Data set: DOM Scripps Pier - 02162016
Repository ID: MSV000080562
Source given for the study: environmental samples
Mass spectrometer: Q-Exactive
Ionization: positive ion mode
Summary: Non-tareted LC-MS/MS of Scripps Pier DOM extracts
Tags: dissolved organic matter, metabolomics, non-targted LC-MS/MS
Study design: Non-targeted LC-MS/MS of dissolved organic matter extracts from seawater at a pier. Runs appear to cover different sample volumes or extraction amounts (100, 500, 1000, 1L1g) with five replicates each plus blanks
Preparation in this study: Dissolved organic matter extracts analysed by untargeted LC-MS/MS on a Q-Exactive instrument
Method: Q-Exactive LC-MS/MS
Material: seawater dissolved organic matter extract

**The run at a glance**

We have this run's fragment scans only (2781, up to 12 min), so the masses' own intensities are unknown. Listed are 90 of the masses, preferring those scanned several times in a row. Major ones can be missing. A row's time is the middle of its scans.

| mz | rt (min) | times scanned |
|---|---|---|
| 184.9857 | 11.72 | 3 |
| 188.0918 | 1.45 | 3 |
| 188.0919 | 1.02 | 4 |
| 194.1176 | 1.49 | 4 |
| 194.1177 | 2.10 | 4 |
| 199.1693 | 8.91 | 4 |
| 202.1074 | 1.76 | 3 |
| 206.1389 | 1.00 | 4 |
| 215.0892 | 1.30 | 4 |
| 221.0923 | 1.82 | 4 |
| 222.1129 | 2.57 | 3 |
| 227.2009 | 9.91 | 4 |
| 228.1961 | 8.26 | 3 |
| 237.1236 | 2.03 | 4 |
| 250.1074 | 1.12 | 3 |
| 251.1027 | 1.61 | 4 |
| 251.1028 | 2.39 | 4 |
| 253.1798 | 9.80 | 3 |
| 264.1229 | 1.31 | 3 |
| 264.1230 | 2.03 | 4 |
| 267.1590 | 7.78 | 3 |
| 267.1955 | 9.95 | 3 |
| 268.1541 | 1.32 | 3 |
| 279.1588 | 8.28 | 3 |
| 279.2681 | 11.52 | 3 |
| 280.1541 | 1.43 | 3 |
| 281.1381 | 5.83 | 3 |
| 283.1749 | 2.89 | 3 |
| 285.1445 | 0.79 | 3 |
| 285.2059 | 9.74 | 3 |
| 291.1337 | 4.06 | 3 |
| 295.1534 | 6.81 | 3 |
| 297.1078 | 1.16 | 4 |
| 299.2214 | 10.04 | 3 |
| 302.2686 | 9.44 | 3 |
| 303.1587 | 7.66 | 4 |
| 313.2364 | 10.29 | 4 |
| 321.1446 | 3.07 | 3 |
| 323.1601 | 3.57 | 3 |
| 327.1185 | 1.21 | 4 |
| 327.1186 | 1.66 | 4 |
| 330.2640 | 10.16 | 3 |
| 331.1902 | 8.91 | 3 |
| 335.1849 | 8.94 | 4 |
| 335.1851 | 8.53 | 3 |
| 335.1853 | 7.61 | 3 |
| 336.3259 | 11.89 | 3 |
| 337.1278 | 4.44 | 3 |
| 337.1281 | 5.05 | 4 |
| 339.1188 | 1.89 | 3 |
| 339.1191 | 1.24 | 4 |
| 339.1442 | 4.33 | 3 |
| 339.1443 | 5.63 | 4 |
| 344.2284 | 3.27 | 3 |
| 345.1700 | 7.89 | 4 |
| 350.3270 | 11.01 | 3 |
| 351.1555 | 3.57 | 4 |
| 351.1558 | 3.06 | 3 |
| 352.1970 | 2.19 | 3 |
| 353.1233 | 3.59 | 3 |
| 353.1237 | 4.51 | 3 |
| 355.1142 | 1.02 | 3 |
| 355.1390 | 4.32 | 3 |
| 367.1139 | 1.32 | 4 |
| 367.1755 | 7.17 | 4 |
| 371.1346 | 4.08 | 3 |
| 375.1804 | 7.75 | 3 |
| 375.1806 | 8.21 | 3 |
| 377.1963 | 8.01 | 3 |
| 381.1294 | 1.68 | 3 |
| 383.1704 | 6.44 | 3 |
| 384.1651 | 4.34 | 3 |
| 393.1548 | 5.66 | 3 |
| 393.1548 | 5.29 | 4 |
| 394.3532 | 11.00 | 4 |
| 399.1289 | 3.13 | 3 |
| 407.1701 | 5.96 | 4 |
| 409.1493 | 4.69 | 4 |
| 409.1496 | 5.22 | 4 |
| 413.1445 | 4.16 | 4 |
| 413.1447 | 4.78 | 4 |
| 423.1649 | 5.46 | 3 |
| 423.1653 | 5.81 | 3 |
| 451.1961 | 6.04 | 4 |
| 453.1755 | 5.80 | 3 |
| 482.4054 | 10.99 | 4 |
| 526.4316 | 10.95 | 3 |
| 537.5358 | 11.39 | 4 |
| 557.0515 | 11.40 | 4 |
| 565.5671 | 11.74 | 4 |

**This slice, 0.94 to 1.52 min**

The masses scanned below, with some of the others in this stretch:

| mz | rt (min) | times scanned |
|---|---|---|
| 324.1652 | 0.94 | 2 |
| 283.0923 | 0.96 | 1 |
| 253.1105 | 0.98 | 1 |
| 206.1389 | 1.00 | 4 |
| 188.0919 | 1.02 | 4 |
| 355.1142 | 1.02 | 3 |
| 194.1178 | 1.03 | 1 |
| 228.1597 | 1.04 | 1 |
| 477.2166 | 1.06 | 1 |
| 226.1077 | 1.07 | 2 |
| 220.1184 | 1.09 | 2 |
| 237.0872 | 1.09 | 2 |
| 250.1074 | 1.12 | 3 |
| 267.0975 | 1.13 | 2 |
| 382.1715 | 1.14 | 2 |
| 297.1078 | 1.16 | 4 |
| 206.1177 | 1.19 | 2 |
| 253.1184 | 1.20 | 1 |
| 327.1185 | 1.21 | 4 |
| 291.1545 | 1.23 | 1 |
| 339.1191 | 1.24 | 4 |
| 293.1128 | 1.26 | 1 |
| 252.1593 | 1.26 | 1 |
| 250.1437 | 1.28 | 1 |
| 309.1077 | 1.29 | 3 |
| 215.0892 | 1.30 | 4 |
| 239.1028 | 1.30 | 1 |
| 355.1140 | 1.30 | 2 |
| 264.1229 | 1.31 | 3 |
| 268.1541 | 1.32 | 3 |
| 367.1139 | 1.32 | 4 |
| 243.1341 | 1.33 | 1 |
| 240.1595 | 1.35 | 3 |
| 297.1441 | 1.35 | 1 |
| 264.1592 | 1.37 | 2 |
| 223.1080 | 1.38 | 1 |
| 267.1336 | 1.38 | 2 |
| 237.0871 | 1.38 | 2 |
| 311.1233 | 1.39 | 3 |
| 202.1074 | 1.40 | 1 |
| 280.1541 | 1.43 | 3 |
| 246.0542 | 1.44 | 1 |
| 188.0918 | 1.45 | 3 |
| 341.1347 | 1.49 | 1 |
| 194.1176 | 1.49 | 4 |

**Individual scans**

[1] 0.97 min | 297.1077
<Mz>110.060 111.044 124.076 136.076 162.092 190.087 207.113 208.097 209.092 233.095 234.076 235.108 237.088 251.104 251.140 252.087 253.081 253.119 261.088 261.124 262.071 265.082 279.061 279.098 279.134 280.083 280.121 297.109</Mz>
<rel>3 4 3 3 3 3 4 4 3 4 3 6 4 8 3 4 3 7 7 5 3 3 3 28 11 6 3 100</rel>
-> Ion formula C13H17N2O6+; adduct and structure open. Estimated probability 1.00.
Peak formulas, by exact mass: m/z 297.109 C13H17N2O6+ precursor | m/z 280.083 C13H14NO6+ (loss of NH3) | m/z 279.098 C13H15N2O5+ (loss of H2O) | m/z 265.082 C12H13N2O5+ (loss of CH4O) | m/z 262.071 C13H12NO5+ (loss of H2O + NH3) | m/z 253.119 C12H17N2O4+ (loss of CO2) | m/z 252.087 C12H14NO5+ (loss of CH3NO) | m/z 251.104 C12H15N2O4+ (loss of CH2O2) | m/z 237.088 C11H13N2O4+ (loss of C2H4O2) | m/z 235.108 C12H15N2O3+ (loss of CH2O3) | m/z 234.076 C12H12NO4+ (loss of CH5NO2) | m/z 209.092 C10H13N2O3+ (loss of C3H4O3) | m/z 208.097 C11H14NO3+ (loss of C2H3NO3) | m/z 207.113 C11H15N2O2+ (loss of C2H2O4) | m/z 190.087 C11H12NO2+ (loss of C2H5NO4) | m/z 162.092 C10H12NO+ (loss of C3H5NO5) | m/z 136.076 C8H10NO+ (loss of C5H7NO5) | m/z 124.076 C7H10NO+ (loss of C6H7NO5) | m/z 111.044 C6H7O2+ (loss of C7H10N2O4) | m/z 110.060 C6H8NO+ (loss of C7H9NO5)

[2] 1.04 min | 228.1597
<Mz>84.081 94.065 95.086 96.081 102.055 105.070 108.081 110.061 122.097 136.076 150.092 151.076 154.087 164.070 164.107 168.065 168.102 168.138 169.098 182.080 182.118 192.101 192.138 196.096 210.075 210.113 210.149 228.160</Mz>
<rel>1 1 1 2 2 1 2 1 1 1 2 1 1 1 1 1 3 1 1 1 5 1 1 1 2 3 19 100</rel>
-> Ion formula C12H22NO3+; adduct and structure open. Estimated probability 0.98.
Peak formulas, by exact mass: m/z 228.160 C12H22NO3+ precursor | m/z 210.149 C12H20NO2+ (loss of H2O) | m/z 192.138 C12H18NO+ (loss of 2 H2O) | m/z 182.118 C10H16NO2+ (loss of C2H6O) | m/z 168.138 C10H18NO+ (loss of C2H4O2) | m/z 168.102 C9H14NO2+ (loss of C3H8O) | m/z 164.107 C10H14NO+ | m/z 154.087 C8H12NO2+ (loss of C4H10O) | m/z 151.076 C9H11O2+ | m/z 150.092 C9H12NO+ | m/z 122.097 C8H12N+ (loss of C4H10O3) | m/z 110.061 C6H8NO+ (loss of C6H14O2) | m/z 108.081 C7H10N+ (loss of C5H12O3) | m/z 105.070 C8H9+ | m/z 102.055 C4H8NO2+ (loss of C8H14O) | m/z 96.081 C6H10N+ (loss of C6H12O3) | m/z 95.086 C7H11+ (loss of C5H11NO3)

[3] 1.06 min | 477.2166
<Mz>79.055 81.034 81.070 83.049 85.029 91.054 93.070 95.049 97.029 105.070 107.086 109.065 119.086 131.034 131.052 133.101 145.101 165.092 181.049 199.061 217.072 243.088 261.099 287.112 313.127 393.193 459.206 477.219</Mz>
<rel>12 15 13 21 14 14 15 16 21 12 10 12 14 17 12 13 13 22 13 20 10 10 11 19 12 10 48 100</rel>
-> Mass differences fit H2O to 459.206. Candidate ion formulas, none certain: C22H39O7P2+ 0.74; C23H33N4O5S+ 0.18. Top candidate: [M+H]+ of C22H38O7P2. If C22H39O7P2+: assigned product ions: 459.206 C22H37O6P2+, 181.049 C9H9O4+, 165.092 C10H13O2+, 145.101 C11H13+, 133.101 C10H13+, 131.034 C5H7O4+, 119.086 C9H11+, 109.065 C7H9O+, 107.086 C8H11+, 105.070 C8H9+, 97.029 C5H5O2+, 95.049 C6H7O+, 93.070 C7H9+, 91.054 C7H7+, 85.029 C4H5O2+, 83.049 C5H7O+, 81.070 C6H9+, 81.034 C5H5O+, 79.055 C6H7+. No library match.

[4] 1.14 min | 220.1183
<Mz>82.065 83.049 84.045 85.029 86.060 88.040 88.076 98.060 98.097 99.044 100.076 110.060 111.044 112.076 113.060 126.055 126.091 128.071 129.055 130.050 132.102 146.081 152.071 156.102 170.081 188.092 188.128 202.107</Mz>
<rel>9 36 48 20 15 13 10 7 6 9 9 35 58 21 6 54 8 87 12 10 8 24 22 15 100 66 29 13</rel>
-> Ion C9H18NO5+, likely [M+H]+ of C9H17NO5; structure open. Estimated probability 0.98. Class: Organooxygen compounds.
Peak formulas, by exact mass: m/z 202.107 C9H16NO4+ (loss of H2O) | m/z 188.092 C8H14NO4+ (loss of CH4O) | m/z 170.081 C8H12NO3+ | m/z 156.102 C8H14NO2+ (loss of CH2O2 + H2O) | m/z 152.071 C8H10NO2+ | m/z 146.081 C6H12NO3+ (loss of C3H6O2) | m/z 132.102 C6H14NO2+ (loss of C3H4O3) | m/z 130.050 C5H8NO3+ (loss of C4H10O2) | m/z 129.055 C6H9O3+ (loss of C3H9NO2) | m/z 128.071 C6H10NO2+ (loss of C3H8O3) | m/z 126.091 C7H12NO+ (loss of C2H6O4) | m/z 126.055 C6H8NO2+ | m/z 113.060 C6H9O2+ (loss of C3H9NO3) | m/z 112.076 C6H10NO+ (loss of C3H8O4) | m/z 111.044 C6H7O2+ | m/z 110.060 C6H8NO+ | m/z 100.076 C5H10NO+ (loss of C4H8O4) | m/z 99.044 C5H7O2+ (loss of C4H11NO3) | m/z 98.097 C6H12N+ (loss of C3H6O5) | m/z 98.060 C5H8NO+ (loss of C4H10O4) | m/z 88.076 C4H10NO+ (loss of C5H8O4) | m/z 88.040 C3H6NO2+ (loss of C6H12O3) | m/z 86.060 C4H8NO+ (loss of C5H10O4) | m/z 85.029 C4H5O2+ (loss of C5H13NO3) | m/z 84.045 C4H6NO+ (loss of C5H12O4) | m/z 83.049 C5H7O+ (loss of C4H11NO4) | m/z 82.065 C5H8N+ (loss of C4H10O5)

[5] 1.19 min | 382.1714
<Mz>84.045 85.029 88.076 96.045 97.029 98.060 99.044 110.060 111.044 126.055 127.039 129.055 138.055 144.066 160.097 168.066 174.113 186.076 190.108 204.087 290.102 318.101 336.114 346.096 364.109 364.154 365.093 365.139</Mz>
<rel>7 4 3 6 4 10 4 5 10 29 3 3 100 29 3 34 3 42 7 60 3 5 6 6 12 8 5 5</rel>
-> Ion C15H28NO10+, likely [M+H]+ of C15H27NO10; structure open. Estimated probability 0.97. Class: Organooxygen compounds.
Peak formulas, by exact mass: m/z 204.087 C8H14NO5+ (loss of C7H14O5) | m/z 190.108 C8H16NO4+ (loss of C7H12O6) | m/z 186.076 C8H12NO4+ (loss of C7H16O6) | m/z 168.066 C8H10NO3+ | m/z 144.066 C6H10NO3+ | m/z 138.055 C7H8NO2+ | m/z 126.055 C6H8NO2+ | m/z 111.044 C6H7O2+ | m/z 110.060 C6H8NO+ | m/z 98.060 C5H8NO+ | m/z 97.029 C5H5O2+ | m/z 96.045 C5H6NO+ | m/z 85.029 C4H5O2+ | m/z 84.045 C4H6NO+

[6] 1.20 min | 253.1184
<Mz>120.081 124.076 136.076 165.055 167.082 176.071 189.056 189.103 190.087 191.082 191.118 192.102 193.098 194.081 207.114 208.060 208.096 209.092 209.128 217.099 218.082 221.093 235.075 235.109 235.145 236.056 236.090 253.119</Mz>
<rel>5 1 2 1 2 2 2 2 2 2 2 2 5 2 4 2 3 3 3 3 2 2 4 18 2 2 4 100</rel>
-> Ion formula C12H17N2O4+; adduct and structure open.

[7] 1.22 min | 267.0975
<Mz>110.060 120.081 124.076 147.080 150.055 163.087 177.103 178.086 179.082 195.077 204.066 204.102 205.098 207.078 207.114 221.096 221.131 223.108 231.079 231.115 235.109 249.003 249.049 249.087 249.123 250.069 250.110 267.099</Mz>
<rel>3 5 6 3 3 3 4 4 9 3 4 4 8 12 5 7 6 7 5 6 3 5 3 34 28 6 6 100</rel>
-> Ion formula C12H15N2O5+; adduct and structure open.

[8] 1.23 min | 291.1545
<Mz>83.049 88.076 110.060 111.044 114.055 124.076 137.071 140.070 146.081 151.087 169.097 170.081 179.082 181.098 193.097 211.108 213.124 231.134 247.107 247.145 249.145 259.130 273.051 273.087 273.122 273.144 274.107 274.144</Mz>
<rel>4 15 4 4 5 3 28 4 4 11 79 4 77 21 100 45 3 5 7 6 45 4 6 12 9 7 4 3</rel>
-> Ion C12H23N2O6+, likely [M+H]+ of C12H22N2O6; structure open. Estimated probability 0.96.
Peak formulas, by exact mass: m/z 273.144 C12H21N2O5+ (loss of H2O) | m/z 249.145 C10H21N2O5+ (loss of C2H2O) | m/z 231.134 C10H19N2O4+ (loss of C2H4O2) | m/z 211.108 C10H15N2O3+ | m/z 193.097 C10H13N2O2+ | m/z 181.098 C9H13N2O2+ | m/z 179.082 C9H11N2O2+ | m/z 169.097 C8H13N2O2+ (loss of C4H10O4) | m/z 151.087 C8H11N2O+ | m/z 137.071 C7H9N2O+ | m/z 114.055 C5H8NO2+ (loss of C7H15NO4) | m/z 88.076 C4H10NO+

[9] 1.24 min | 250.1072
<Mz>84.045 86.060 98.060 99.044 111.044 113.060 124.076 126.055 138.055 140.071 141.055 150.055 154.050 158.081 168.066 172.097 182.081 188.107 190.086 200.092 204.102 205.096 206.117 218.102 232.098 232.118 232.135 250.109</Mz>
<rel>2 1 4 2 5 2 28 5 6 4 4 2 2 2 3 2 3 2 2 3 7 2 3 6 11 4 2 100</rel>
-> Ion formula C13H16NO4+; adduct and structure open. Estimated probability 0.99.
Peak formulas, by exact mass: m/z 250.109 C13H16NO4+ precursor | m/z 232.098 C13H14NO3+ (loss of H2O) | m/z 206.117 C12H16NO2+ (loss of CO2) | m/z 204.102 C12H14NO2+ (loss of CH2O2) | m/z 200.092 C9H14NO4+ (loss of C4H2) | m/z 190.086 C11H12NO2+ (loss of C2H4O2) | m/z 188.107 C12H14NO+ (loss of CH2O3) | m/z 182.081 C9H12NO3+ (loss of C4H4O) | m/z 168.066 C8H10NO3+ (loss of C5H6O) | m/z 158.081 C7H12NO3+ (loss of C6H4O) | m/z 154.050 C7H8NO3+ (loss of C6H8O) | m/z 150.055 C8H8NO2+ (loss of C5H8O2) | m/z 141.055 C7H9O3+ (loss of C6H7NO) | m/z 140.071 C7H10NO2+ (loss of C6H6O2) | m/z 138.055 C7H8NO2+ (loss of C6H8O2) | m/z 126.055 C6H8NO2+ (loss of C7H8O2) | m/z 124.076 C7H10NO+ (loss of C6H6O3) | m/z 113.060 C6H9O2+ (loss of C7H7NO2) | m/z 111.044 C6H7O2+ (loss of C7H9NO2) | m/z 99.044 C5H7O2+ (loss of C8H9NO2) | m/z 98.060 C5H8NO+ (loss of C8H8O3) | m/z 86.060 C4H8NO+ (loss of C9H8O3) | m/z 84.045 C4H6NO+ (loss of C9H10O3)

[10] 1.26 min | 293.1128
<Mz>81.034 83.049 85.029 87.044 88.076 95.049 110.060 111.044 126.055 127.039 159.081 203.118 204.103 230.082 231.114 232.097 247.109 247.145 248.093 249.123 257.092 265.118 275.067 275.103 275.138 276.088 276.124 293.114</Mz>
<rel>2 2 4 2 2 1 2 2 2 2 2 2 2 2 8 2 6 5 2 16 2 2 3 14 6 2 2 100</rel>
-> Ion formula C14H17N2O5+; adduct and structure open. Estimated probability 1.00.
Peak formulas, by exact mass: m/z 293.114 C14H17N2O5+ precursor | m/z 276.088 C14H14NO5+ (loss of NH3) | m/z 275.103 C14H15N2O4+ (loss of H2O) | m/z 265.118 C13H17N2O4+ (loss of CO) | m/z 257.092 C14H13N2O3+ (loss of 2 H2O) | m/z 249.123 C13H17N2O3+ (loss of CO2) | m/z 248.093 C13H14NO4+ (loss of CH3NO) | m/z 247.109 C13H15N2O3+ (loss of CH2O2) | m/z 232.097 C13H14NO3+ (loss of CH3NO2) | m/z 231.114 C13H15N2O2+ (loss of CH2O3) | m/z 230.082 C13H12NO3+ (loss of CH5NO2) | m/z 204.103 C12H14NO2+ (loss of C2H3NO3) | m/z 203.118 C12H15N2O+ (loss of C2H2O4) | m/z 159.081 C11H11O+ (loss of C3H6N2O4) | m/z 127.039 C6H7O3+ (loss of C8H10N2O2) | m/z 126.055 C6H8NO2+ (loss of C8H9NO3) | m/z 111.044 C6H7O2+ (loss of C8H10N2O3) | m/z 110.060 C6H8NO+ (loss of C8H9NO4) | m/z 95.049 C6H7O+ (loss of C8H10N2O4) | m/z 88.076 C4H10NO+ | m/z 87.044 C4H7O2+ | m/z 85.029 C4H5O2+ | m/z 83.049 C5H7O+ | m/z 81.034 C5H5O+

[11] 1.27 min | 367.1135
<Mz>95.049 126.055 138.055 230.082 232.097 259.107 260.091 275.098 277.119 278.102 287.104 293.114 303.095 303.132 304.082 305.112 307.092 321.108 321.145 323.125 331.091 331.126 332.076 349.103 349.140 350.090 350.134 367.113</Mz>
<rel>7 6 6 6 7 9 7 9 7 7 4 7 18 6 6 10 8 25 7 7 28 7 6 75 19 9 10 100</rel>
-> Ion formula C16H19N2O8+; adduct and structure open. Estimated probability 0.94.
Peak formulas, by exact mass: m/z 367.113 C16H19N2O8+ precursor | m/z 349.103 C16H17N2O7+ (loss of H2O) | m/z 332.076 C16H14NO7+ (loss of H2O + NH3) | m/z 323.125 C15H19N2O6+ (loss of CO2) | m/z 321.108 C15H17N2O6+ (loss of CH2O2) | m/z 307.092 C14H15N2O6+ (loss of C2H4O2) | m/z 304.082 C15H14NO6+ (loss of CH5NO2) | m/z 303.095 C12H17NO8+• | m/z 293.114 C14H17N2O5+ (loss of C2H2O3) | m/z 278.102 C14H16NO5+ (loss of C2H3NO3) | m/z 277.119 C14H17N2O4+ (loss of C2H2O4) | m/z 260.091 C14H14NO4+ (loss of C2H5NO4) | m/z 232.097 C13H14NO3+ (loss of C3H5NO5) | m/z 230.082 C13H12NO3+ (loss of C3H7NO5) | m/z 138.055 C7H8NO2+ | m/z 126.055 C6H8NO2+ | m/z 95.049 C6H7O+

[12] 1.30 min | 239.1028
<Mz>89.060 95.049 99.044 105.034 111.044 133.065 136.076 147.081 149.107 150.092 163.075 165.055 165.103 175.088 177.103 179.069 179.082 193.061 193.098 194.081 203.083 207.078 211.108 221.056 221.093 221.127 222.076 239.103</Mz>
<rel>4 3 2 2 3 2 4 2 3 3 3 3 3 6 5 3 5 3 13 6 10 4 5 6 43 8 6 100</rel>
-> Ion C11H15N2O4+, likely [M+H]+ of C11H14N2O4; structure open. Estimated probability 0.87.
Peak formulas, by exact mass: m/z 239.103 C11H15N2O4+ precursor | m/z 222.076 C11H12NO4+ (loss of NH3) | m/z 221.093 C11H13N2O3+ (loss of H2O) | m/z 211.108 C10H15N2O3+ (loss of CO) | m/z 194.081 C10H12NO3+ (loss of CH3NO) | m/z 193.098 C10H13N2O2+ (loss of CH2O2) | m/z 193.061 C9H9N2O3+ (loss of C2H6O) | m/z 179.082 C9H11N2O2+ (loss of C2H4O2) | m/z 177.103 C10H13N2O+ (loss of CH2O3) | m/z 175.088 C10H11N2O+ (loss of CH2O2 + H2O) | m/z 165.103 C9H13N2O+ (loss of C2H2O3) | m/z 165.055 C9H9O3+ (loss of C2H6N2O) | m/z 163.075 C10H11O2+ (loss of CH4N2O2) | m/z 150.092 C9H12NO+ (loss of C2H3NO3) | m/z 149.107 C9H13N2+ (loss of C2H2O4) | m/z 147.081 C10H11O+ (loss of CH4N2O3) | m/z 136.076 C8H10NO+ (loss of C3H5NO3) | m/z 133.065 C9H9O+ (loss of C2H6N2O3) | m/z 111.044 C6H7O2+ (loss of C5H8N2O2) | m/z 105.034 C7H5O+ (loss of C4H10N2O3) | m/z 99.044 C5H7O2+ (loss of C6H8N2O2) | m/z 95.049 C6H7O+ (loss of C5H8N2O3) | m/z 89.060 C4H9O2+ (loss of C7H6N2O2)

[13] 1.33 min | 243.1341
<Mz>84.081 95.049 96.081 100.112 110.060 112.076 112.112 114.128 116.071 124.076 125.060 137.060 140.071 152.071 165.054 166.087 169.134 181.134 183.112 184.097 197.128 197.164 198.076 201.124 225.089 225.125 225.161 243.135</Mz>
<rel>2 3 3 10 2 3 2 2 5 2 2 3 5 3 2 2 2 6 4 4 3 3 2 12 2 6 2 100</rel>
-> Ion formula C11H19N2O4+; adduct and structure open. Estimated probability 0.99.
Peak formulas, by exact mass: m/z 243.135 C11H19N2O4+ precursor | m/z 201.124 C9H17N2O3+ (loss of C2H2O) | m/z 198.076 C9H12NO4+ (loss of C2H7N) | m/z 197.128 C10H17N2O2+ (loss of CH2O2) | m/z 184.097 C9H14NO3+ (loss of C2H5NO) | m/z 183.112 C9H15N2O2+ (loss of C2H4O2) | m/z 181.134 C10H17N2O+ (loss of CH2O3) | m/z 169.134 C9H17N2O+ (loss of C2H2O3) | m/z 166.087 C9H12NO2+ (loss of C2H7NO2) | m/z 165.054 C9H9O3+ | m/z 152.071 C8H10NO2+ (loss of C3H9NO2) | m/z 140.071 C7H10NO2+ (loss of C4H9NO2) | m/z 137.060 C8H9O2+ (loss of C3H10N2O2) | m/z 125.060 C7H9O2+ (loss of C4H10N2O2) | m/z 124.076 C7H10NO+ (loss of C4H9NO3) | m/z 116.071 C5H10NO2+ (loss of C6H9NO2) | m/z 114.128 C7H16N+ (loss of C4H3NO4) | m/z 112.112 C7H14N+ (loss of C4H5NO4) | m/z 112.076 C6H10NO+ (loss of C5H9NO3) | m/z 110.060 C6H8NO+ (loss of C5H11NO3) | m/z 100.112 C6H14N+ (loss of C5H5NO4) | m/z 96.081 C6H10N+ (loss of C5H9NO4) | m/z 95.049 C6H7O+ (loss of C5H12N2O3) | m/z 84.081 C5H10N+ (loss of C6H9NO4)

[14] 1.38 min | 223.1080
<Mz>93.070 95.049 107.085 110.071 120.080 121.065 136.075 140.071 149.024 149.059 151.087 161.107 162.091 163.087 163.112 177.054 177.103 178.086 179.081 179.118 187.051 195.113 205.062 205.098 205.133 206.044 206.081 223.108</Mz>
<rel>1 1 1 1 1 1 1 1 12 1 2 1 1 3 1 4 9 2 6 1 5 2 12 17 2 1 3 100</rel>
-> Ion formula C11H15N2O3+; adduct and structure open. Estimated probability 1.00.
Peak formulas, by exact mass: m/z 223.108 C11H15N2O3+ precursor | m/z 206.081 C11H12NO3+ (loss of NH3) | m/z 205.098 C11H13N2O2+ (loss of H2O) | m/z 195.113 C10H15N2O2+ (loss of CO) | m/z 179.118 C10H15N2O+ (loss of CO2) | m/z 179.081 C9H11N2O2+ (loss of C2H4O) | m/z 178.086 C10H12NO2+ (loss of CH3NO) | m/z 177.103 C10H13N2O+ (loss of CH2O2) | m/z 163.087 C9H11N2O+ (loss of C2H4O2) | m/z 162.091 C10H12NO+ (loss of CH3NO2) | m/z 161.107 C10H13N2+ (loss of CH2O3) | m/z 151.087 C8H11N2O+ (loss of C3H4O2) | m/z 149.059 C9H9O2+ (loss of C2H6N2O) | m/z 149.024 C8H5O3+ (loss of C3H10N2) | m/z 140.071 C7H10NO2+ (loss of C4H5NO) | m/z 136.075 C8H10NO+ (loss of C3H5NO2) | m/z 121.065 C8H9O+ (loss of C3H6N2O2) | m/z 120.080 C8H10N+ (loss of C3H5NO3) | m/z 107.085 C8H11+ (loss of C3H4N2O3) | m/z 95.049 C6H7O+ (loss of C5H8N2O2) | m/z 93.070 C7H9+ (loss of C4H6N2O3)

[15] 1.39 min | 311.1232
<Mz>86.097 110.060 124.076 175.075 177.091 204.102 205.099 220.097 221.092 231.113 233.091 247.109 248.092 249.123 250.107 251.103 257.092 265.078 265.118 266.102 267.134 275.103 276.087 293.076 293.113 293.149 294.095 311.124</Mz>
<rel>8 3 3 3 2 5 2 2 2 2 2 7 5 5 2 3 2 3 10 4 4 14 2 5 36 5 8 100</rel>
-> Ion C14H19N2O6+, likely [M+H]+ of C14H18N2O6; structure open. Estimated probability 0.85.
Peak formulas, by exact mass: m/z 311.124 C14H19N2O6+ precursor | m/z 293.113 C14H17N2O5+ (loss of H2O) | m/z 276.087 C14H14NO5+ (loss of H2O + NH3) | m/z 275.103 C14H15N2O4+ (loss of 2 H2O) | m/z 267.134 C13H19N2O4+ (loss of CO2) | m/z 266.102 C13H16NO5+ (loss of CH3NO) | m/z 265.118 C13H17N2O4+ (loss of CH2O2) | m/z 257.092 C14H13N2O3+ (loss of 3 H2O) | m/z 251.103 C12H15N2O4+ (loss of C2H4O2) | m/z 250.107 C13H16NO4+ (loss of CH3NO2) | m/z 249.123 C13H17N2O3+ (loss of CH2O3) | m/z 248.092 C13H14NO4+ (loss of CH5NO2) | m/z 233.091 C12H13N2O3+ (loss of C2H6O3) | m/z 231.113 C13H15N2O2+ (loss of CH4O4) | m/z 221.092 C11H13N2O3+ (loss of C3H6O3) | m/z 220.097 C12H14NO3+ (loss of C2H5NO3) | m/z 204.102 C12H14NO2+ (loss of C2H5NO4) | m/z 177.091 C11H13O2+ (loss of C3H6N2O4) | m/z 175.075 C11H11O2+ (loss of C3H8N2O4) | m/z 124.076 C7H10NO+ (loss of C7H9NO5) | m/z 110.060 C6H8NO+ | m/z 86.097 C5H12N+

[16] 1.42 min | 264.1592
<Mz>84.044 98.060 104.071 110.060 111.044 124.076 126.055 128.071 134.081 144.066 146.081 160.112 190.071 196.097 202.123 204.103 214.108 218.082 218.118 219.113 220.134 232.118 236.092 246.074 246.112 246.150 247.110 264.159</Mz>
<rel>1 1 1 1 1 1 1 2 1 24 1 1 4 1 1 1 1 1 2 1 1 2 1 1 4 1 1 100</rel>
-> Ion formula C15H22NO3+; adduct and structure open. Estimated probability 0.95.
Peak formulas, by exact mass: m/z 264.159 C15H22NO3+ precursor | m/z 220.134 C13H18NO2+ (loss of C2H4O) | m/z 218.118 C13H16NO2+ (loss of C2H6O) | m/z 204.103 C12H14NO2+ (loss of C3H8O) | m/z 144.066 C6H10NO3+ (loss of C9H12) | m/z 128.071 C6H10NO2+ (loss of C9H12O) | m/z 126.055 C6H8NO2+ (loss of C9H14O) | m/z 84.044 C4H6NO+ (loss of C11H16O2)

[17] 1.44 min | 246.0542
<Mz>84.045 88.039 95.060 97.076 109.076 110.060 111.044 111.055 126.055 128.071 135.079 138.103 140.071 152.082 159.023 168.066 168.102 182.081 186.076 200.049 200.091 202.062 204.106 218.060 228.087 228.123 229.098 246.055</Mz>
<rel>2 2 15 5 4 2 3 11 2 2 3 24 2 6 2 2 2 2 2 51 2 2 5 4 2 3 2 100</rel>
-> Ion formula probably C8H12N3O4S+. Estimated probability 0.89.
Peak formulas, by exact mass: m/z 246.055 C8H12N3O4S+ precursor | m/z 218.060 C7H12N3O3S+ (loss of CO) | m/z 200.049 C7H10N3O2S+ (loss of CH2O2) | m/z 168.066 C8H10NO3+ (loss of H2N2OS) | m/z 152.082 C7H10N3O+ (loss of CH2O3S) | m/z 138.103 C7H12N3+ (loss of CO4S) | m/z 128.071 C6H10NO2+ (loss of C2H2N2O2S) | m/z 126.055 C6H8NO2+ (loss of C2H4N2O2S) | m/z 111.055 C5H7N2O+ (loss of C3H5NO3S) | m/z 111.044 C6H7O2+ (loss of C2H5N3O2S) | m/z 110.060 C6H8NO+ (loss of C2H4N2O3S) | m/z 109.076 C6H9N2+ (loss of C2H3NO4S) | m/z 97.076 C5H9N2+ (loss of C3H3NO4S) | m/z 95.060 C5H7N2+ (loss of C3H5NO4S)

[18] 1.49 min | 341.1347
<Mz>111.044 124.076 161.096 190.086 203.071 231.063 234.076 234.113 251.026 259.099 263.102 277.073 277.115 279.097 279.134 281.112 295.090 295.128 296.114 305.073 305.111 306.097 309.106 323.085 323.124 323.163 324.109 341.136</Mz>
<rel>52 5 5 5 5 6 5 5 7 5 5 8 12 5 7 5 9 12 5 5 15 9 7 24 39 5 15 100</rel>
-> Ion formula C15H21N2O7+; adduct and structure open. Estimated probability 0.99.
Peak formulas, by exact mass: m/z 341.136 C15H21N2O7+ precursor | m/z 324.109 C15H18NO7+ (loss of NH3) | m/z 323.124 C15H19N2O6+ (loss of H2O) | m/z 306.097 C15H16NO6+ (loss of H2O + NH3) | m/z 296.114 C14H18NO6+ (loss of CH3NO) | m/z 295.128 C14H19N2O5+ (loss of CH2O2) | m/z 279.134 C14H19N2O4+ (loss of CH2O3) | m/z 279.097 C13H15N2O5+ (loss of C2H6O2) | m/z 263.102 C13H15N2O4+ (loss of C2H6O3) | m/z 234.113 C13H16NO3+ (loss of C2H5NO4) | m/z 234.076 C12H12NO4+ (loss of C3H9NO3) | m/z 203.071 C12H11O3+ (loss of C3H10N2O4) | m/z 190.086 C11H12NO2+ (loss of C4H9NO5) | m/z 161.096 C11H13O+ (loss of C4H8N2O6) | m/z 124.076 C7H10NO+ | m/z 111.044 C6H7O2+

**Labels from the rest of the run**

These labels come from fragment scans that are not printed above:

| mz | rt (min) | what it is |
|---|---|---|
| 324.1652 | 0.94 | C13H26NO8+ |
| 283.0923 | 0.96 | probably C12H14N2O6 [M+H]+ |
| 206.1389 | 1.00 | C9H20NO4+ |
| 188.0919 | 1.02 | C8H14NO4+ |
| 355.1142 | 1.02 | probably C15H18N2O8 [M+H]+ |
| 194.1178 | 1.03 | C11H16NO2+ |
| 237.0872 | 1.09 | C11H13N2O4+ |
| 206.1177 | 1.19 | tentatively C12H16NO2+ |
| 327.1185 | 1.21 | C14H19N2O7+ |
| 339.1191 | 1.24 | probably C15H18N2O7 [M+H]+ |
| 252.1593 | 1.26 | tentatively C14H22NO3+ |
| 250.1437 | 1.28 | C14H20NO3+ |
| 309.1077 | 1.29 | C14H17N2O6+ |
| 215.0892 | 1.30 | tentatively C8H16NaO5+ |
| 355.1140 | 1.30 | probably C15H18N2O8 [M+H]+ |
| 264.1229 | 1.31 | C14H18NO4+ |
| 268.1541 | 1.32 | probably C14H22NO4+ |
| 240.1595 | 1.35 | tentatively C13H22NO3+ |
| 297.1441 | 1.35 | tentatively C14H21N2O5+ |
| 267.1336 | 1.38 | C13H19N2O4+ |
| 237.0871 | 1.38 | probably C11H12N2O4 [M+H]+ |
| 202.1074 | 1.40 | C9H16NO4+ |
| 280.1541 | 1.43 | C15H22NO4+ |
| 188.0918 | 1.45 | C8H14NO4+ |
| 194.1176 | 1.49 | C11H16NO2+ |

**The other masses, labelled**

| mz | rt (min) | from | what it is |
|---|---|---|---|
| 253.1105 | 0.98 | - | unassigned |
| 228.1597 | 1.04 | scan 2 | C12H22NO3+ |
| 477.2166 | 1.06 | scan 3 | unassigned |
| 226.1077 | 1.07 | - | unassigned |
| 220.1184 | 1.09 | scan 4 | probably C9H17NO5 [M+H]+ |
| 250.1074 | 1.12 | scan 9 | C13H16NO4+ |
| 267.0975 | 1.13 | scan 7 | probably C12H15N2O5+ |
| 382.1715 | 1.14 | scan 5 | probably C15H27NO10 [M+H]+ |
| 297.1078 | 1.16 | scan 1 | C13H17N2O6+ |
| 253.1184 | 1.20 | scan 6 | probably C12H17N2O4+ |
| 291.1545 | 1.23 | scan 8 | probably C12H22N2O6 [M+H]+ |
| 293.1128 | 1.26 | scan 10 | C14H17N2O5+ |
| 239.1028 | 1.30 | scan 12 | probably C11H14N2O4 [M+H]+ |
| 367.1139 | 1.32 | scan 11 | C16H19N2O8+ |
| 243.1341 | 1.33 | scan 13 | C11H19N2O4+ |
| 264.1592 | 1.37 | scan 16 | C15H22NO3+ |
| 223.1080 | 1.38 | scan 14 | C11H15N2O3+ |
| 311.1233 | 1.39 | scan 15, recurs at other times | probably C14H18N2O6 [M+H]+ (perhaps background, or a peak's tail) |
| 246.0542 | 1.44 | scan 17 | tentatively C8H12N3O4S+ |
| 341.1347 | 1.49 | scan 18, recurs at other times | C15H21N2O7+ (perhaps background, or a peak's tail) |